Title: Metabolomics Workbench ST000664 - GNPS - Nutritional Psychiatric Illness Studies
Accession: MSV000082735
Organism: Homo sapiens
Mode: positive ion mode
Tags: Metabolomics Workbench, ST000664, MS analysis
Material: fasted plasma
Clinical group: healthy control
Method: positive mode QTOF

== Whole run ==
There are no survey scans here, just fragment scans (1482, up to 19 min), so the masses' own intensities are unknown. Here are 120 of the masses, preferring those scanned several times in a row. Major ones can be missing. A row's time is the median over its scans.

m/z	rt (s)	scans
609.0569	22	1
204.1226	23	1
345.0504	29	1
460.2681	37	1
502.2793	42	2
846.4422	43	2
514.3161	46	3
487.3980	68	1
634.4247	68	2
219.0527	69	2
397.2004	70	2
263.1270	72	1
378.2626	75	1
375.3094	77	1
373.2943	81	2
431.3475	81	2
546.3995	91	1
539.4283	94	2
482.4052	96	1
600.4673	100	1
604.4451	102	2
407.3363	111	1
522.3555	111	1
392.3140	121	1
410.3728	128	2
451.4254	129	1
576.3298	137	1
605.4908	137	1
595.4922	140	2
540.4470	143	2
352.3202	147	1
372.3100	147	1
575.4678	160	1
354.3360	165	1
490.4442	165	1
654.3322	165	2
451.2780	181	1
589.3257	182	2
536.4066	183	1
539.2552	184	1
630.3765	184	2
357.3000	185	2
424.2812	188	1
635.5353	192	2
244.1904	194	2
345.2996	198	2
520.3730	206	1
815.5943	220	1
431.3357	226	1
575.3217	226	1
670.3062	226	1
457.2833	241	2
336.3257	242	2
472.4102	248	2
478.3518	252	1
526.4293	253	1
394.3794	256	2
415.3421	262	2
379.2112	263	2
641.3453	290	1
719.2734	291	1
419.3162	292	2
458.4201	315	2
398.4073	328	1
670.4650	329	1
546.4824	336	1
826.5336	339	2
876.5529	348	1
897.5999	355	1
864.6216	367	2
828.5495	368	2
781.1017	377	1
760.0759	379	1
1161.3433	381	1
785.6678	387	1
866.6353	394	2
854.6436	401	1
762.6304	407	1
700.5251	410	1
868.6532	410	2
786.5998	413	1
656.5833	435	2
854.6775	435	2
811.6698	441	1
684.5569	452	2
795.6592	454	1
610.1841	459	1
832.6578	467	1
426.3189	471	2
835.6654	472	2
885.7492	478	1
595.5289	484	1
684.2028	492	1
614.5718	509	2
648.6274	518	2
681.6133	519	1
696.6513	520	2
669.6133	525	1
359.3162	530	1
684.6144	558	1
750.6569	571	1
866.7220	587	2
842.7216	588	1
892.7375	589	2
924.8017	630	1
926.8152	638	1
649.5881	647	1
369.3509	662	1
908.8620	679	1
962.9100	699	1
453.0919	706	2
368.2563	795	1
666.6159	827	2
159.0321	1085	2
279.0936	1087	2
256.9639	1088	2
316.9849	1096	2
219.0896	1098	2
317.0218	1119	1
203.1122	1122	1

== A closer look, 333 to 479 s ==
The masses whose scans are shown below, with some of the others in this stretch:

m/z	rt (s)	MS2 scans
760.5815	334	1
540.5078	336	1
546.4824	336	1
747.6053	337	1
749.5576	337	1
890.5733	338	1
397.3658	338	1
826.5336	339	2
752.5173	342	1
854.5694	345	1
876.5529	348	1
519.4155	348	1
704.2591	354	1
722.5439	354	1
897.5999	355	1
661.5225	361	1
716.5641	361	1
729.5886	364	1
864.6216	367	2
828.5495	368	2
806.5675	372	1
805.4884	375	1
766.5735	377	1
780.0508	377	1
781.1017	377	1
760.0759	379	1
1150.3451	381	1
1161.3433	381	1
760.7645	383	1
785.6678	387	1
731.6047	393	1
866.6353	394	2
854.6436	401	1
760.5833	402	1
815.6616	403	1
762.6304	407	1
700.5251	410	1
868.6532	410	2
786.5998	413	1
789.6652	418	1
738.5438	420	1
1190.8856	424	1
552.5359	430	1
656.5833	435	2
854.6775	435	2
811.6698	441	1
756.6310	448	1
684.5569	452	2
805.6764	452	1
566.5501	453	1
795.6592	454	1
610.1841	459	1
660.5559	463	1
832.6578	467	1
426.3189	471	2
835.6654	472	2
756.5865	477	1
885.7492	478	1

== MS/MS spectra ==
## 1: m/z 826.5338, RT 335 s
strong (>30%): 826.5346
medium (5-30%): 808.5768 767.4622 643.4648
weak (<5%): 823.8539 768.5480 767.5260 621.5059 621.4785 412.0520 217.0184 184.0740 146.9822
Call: C46H78NNaO8P+; most likely C46H78NO8P as [M+Na]+. No structure assigned. Class: Glycerophospholipids.
Fragment ions:
826.5346 C46H78NNaO8P+ (precursor)
767.4622 C43H69NaO8P+ (C3H9N lost)

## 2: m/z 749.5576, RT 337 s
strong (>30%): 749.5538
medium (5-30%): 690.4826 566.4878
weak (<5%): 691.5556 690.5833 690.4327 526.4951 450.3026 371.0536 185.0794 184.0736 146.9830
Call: C41H79N2NaO6P+; most likely C41H79N2O6P as [M+Na]+. No structure assigned. Class: Sphingolipids.
Fragment ions:
749.5538 C41H79N2NaO6P+ (precursor)
690.4826 C38H70NNaO6P+ (C3H9N lost)

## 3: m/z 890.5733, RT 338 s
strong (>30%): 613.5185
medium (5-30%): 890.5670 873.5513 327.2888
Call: C46H85NO13P+; most likely C46H81O13P as [M+NH4]+. No structure assigned. Class: Glycerophospholipids.
Fragment ions:
890.5670 C46H85NO13P+ (precursor)
873.5513 C46H82O13P+ (NH3 lost)
613.5185 C40H69O4+
327.2888 C20H39O3+

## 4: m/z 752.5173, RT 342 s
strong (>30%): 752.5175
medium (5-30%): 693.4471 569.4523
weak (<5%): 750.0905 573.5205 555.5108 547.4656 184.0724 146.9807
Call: C40H76NNaO8P+; most likely C40H76NO8P as [M+Na]+. No structure assigned. Class: Glycerophospholipids.
Fragment ions:
752.5175 C40H76NNaO8P+ (precursor)
693.4471 C37H67NaO8P+ (C3H9N lost)

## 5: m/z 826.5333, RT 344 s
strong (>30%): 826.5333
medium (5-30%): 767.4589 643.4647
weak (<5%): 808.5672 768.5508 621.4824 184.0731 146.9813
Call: C46H78NNaO8P+; most likely C46H78NO8P as [M+Na]+. No structure assigned. Class: Glycerophospholipids.
Fragment ions:
826.5333 C46H78NNaO8P+ (precursor)
767.4589 C43H69NaO8P+ (C3H9N lost)

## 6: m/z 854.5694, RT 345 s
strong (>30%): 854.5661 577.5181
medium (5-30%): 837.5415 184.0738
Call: Formula only (level 4): ion C43H85NO13P+; adduct uncertain.
Fragment ions:
577.5181 C37H69O4+
184.0738 C5H15NO4P+

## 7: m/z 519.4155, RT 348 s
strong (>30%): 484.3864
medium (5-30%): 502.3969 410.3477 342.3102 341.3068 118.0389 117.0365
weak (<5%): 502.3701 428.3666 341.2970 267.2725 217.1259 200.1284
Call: Best ion formula, uncertain: C31H55N2O4+. Much of the strong signal is not assigned to this ion.

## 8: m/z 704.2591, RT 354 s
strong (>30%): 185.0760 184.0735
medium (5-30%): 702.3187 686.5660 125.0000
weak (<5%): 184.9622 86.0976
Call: Ranked ion formulas (unconfirmed): C36H42F3NO8P+, score 0.84. The first would be C36H41F3NO8P as [M+H]+. If C36H42F3NO8P+: fragment formulas: 184.0735 C5H15NO4P+, 125.0000 C2H6O4P+.

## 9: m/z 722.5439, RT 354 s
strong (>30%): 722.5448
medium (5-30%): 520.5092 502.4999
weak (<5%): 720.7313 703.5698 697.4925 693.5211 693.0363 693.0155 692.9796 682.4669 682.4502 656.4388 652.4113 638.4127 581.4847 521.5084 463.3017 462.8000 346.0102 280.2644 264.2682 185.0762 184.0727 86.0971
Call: Ion formula C40H78NNaO6P+; adduct and structure open. This ion alone may not settle the call.
Fragment ions:
722.5448 C40H78NNaO6P+ (precursor)
693.5211 C39H75NaO6P+ (CH3N lost)
280.2644 C18H34NO+
86.0971 C5H12N+

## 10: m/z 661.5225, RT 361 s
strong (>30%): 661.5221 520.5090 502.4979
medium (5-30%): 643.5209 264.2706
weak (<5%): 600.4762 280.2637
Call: Level 3: C36H73N2O6P | [M+H]+ | PE-Cer 34:1;O2 or isomer. Compound class: ceramide phosphoethanolamine.
Fragment ions:
661.5221 C36H74N2O6P+ (precursor)
520.5090 C34H66NO2+
502.4979 C34H64NO+
280.2637 C18H34NO+
264.2706 C18H34N+

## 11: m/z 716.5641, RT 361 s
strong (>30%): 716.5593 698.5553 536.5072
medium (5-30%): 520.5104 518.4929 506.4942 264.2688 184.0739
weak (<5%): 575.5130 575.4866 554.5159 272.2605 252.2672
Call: C40H77NO9, [M+H]+: HexCer 34:1;O3 or an isomer (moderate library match). Compound class: hexosylceramide.
Fragment ions:
698.5553 C40H76NO8+ (H2O lost)
536.5072 C34H66NO3+
518.4929 C34H64NO2+
506.4942 C33H64NO2+
264.2688 C18H34N+
252.2672 C17H34N+

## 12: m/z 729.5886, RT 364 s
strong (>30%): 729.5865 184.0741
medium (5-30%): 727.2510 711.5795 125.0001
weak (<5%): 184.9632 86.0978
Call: sphingomyelin; SM 36:2;O2; C41H81N2O6P; [M+H]+.
Fragment ions:
729.5865 C41H82N2O6P+ (precursor)
711.5795 C41H80N2O5P+ (H2O lost)
184.0741 C5H15NO4P+
125.0001 C2H6O4P+

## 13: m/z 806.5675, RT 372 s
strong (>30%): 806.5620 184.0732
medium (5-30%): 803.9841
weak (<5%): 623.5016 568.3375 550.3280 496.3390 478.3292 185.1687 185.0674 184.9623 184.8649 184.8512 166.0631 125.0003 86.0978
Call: Level 3: PC 38:6 | C46H80NO8P | [M+H]+. Sum composition; the individual chains are not resolved.
Fragment ions:
806.5620 C46H81NO8P+ (precursor)
550.3280 C30H49NO6P+
496.3390 C24H51NO7P+
478.3292 C24H49NO6P+
184.0732 C5H15NO4P+
125.0003 C2H6O4P+

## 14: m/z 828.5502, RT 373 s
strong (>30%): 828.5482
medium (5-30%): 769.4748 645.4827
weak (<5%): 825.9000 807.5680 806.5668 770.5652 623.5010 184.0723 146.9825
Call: Elutes with scan 13, and together they fit one molecule, C46H80NO8P, as [M+H]+ there and [M+Na]+ here. That would make the ion C46H80NNaO8P+.
Fragment ions:
828.5482 C46H80NNaO8P+ (precursor)
769.4748 C43H71NaO8P+ (C3H9N lost)

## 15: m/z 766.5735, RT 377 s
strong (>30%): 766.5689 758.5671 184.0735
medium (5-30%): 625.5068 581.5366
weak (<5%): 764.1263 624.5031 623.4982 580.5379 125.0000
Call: Lipid: PC O-36:5 (C44H80NO7P, [M+H]+).
Fragment ions:
766.5689 C44H81NO7P+ (precursor)
184.0735 C5H15NO4P+

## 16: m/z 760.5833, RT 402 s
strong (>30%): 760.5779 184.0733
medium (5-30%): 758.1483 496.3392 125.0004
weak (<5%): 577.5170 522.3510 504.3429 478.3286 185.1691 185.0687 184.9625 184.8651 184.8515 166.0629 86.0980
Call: phosphatidylcholine; PC 34:1; C42H82NO8P; [M+H]+.
Fragment ions:
760.5779 C42H83NO8P+ (precursor)
577.5170 C37H69O4+
504.3429 C26H51NO6P+
496.3392 C24H51NO7P+
184.0733 C5H15NO4P+
125.0004 C2H6O4P+

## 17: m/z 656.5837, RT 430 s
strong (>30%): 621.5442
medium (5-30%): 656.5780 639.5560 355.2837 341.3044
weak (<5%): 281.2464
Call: Best ion formula, uncertain: C39H78NO6+.
Fragment ions:
656.5780 C39H78NO6+ (precursor)
639.5560 C39H75O6+ (NH3 lost)
621.5442 C39H73O5+ (H2O + NH3 lost)
355.2837 C21H39O4+
341.3044 C21H41O3+

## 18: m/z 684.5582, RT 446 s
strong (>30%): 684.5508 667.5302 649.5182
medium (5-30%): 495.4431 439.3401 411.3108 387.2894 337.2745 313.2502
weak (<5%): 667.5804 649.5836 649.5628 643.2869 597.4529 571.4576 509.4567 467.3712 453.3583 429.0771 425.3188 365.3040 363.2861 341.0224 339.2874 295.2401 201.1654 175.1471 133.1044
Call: Fragments are those of a diacylglycerol. Mass fits DG 18:2_22:5, C43H70O5, as [M+NH4]+.
Fragment ions:
684.5508 C43H74NO5+ (precursor)
667.5302 C43H71O5+ (NH3 lost)
649.5182 C43H69O4+ (H2O + NH3 lost)
495.4431 C31H59O4+
467.3712 C28H51O5+
439.3401 C26H47O5+
411.3108 C24H43O5+
387.2894 C25H39O3+
365.3040 C23H41O3+
339.2874 C21H39O3+
337.2745 C21H37O3+
201.1654 C15H21+

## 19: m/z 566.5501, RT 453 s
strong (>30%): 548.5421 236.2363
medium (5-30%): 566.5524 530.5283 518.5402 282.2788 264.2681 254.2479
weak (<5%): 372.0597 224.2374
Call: C36H72NO3+; most likely C36H71NO3 as [M+H]+. No structure assigned. Class: Sphingolipids.
Fragment ions:
566.5524 C36H72NO3+ (precursor)
548.5421 C36H70NO2+ (H2O lost)
530.5283 C36H68NO+ (2 H2O lost)
282.2788 C18H36NO+
264.2681 C18H34N+
254.2479 C16H32NO+
236.2363 C16H30N+

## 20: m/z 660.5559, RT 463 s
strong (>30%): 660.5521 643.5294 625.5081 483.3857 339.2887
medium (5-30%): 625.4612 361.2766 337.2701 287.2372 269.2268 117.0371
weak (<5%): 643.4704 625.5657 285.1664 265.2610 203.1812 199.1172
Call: Best ion formula, uncertain: C41H74NO5+.
Fragment ions:
660.5521 C41H74NO5+ (precursor)
643.5294 C41H71O5+ (NH3 lost)
339.2887 C21H39O3+
287.2372 C20H31O+
269.2268 C20H29+
203.1812 C15H23+

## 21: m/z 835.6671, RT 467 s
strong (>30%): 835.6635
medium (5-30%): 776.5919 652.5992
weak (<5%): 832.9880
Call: Lipid SM 42:2;O2 (C47H93N2O6P, [M+Na]+); chains and positions are not fixed.
Fragment ions:
835.6635 C47H93N2NaO6P+ (precursor)
776.5919 C44H84NNaO6P+ (C3H9N lost)

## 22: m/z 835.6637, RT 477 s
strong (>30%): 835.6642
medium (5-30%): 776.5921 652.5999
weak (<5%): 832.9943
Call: Lipid SM 42:2;O2 (C47H93N2O6P, [M+Na]+); chains and positions are not fixed.
Fragment ions:
835.6642 C47H93N2NaO6P+ (precursor)
776.5921 C44H84NNaO6P+ (C3H9N lost)

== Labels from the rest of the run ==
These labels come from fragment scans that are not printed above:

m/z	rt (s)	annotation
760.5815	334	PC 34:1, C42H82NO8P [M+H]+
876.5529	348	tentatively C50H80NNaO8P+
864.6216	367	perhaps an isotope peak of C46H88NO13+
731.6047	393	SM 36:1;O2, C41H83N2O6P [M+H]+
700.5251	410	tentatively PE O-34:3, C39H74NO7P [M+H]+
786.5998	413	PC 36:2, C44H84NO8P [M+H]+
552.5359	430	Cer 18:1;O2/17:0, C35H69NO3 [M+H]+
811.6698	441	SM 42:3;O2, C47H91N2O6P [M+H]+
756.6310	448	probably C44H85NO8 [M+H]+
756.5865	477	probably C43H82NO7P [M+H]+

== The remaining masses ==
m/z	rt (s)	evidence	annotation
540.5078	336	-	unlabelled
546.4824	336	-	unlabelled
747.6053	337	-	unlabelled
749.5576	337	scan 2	probably C41H79N2O6P [M+Na]+
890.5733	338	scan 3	probably C46H81O13P [M+NH4]+
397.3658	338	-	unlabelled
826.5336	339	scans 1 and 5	probably C46H78NO8P [M+Na]+
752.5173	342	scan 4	probably C40H76NO8P [M+Na]+
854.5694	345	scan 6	C43H85NO13P+
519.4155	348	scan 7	tentatively C31H55N2O4+ (the spectrum may be mixed)
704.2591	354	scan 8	unlabelled
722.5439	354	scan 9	probably C40H78NNaO6P+
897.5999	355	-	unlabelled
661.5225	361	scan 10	tentatively PE-Cer 34:1;O2 or an isomer, C36H73N2O6P [M+H]+
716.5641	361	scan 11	tentatively HexCer 34:1;O3 or an isomer, C40H77NO9 [M+H]+
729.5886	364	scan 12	SM 36:2;O2, C41H81N2O6P [M+H]+
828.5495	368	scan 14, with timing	probably [M+Na]+ of the molecule that gives 806.5675 (PC 38:6)
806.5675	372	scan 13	PC 38:6, C46H80NO8P [M+H]+
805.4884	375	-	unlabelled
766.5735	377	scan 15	PC O-36:5, C44H80NO7P [M+H]+
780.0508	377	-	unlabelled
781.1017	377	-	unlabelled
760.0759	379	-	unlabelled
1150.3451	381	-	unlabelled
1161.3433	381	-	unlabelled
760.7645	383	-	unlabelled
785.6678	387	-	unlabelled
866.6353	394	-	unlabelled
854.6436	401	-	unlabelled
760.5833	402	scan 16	PC 34:1, C42H82NO8P [M+H]+
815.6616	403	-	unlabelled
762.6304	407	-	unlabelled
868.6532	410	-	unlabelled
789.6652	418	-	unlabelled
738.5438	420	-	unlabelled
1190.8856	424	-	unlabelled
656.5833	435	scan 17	tentatively C39H78NO6+
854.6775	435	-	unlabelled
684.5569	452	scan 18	DG 18:2_22:5, C43H70O5 [M+NH4]+
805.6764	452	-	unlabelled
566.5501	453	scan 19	probably C36H71NO3 [M+H]+
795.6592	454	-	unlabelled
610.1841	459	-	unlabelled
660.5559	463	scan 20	tentatively C41H74NO5+
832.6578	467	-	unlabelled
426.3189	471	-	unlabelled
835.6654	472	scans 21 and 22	SM 42:2;O2, C47H93N2O6P [M+Na]+
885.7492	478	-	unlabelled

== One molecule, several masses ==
- At 372 s, 2 masses probably come from one molecule, PC 38:6 (C46H80NO8P): 806.5675 [M+H]+ and 828.5495 [M+Na]+.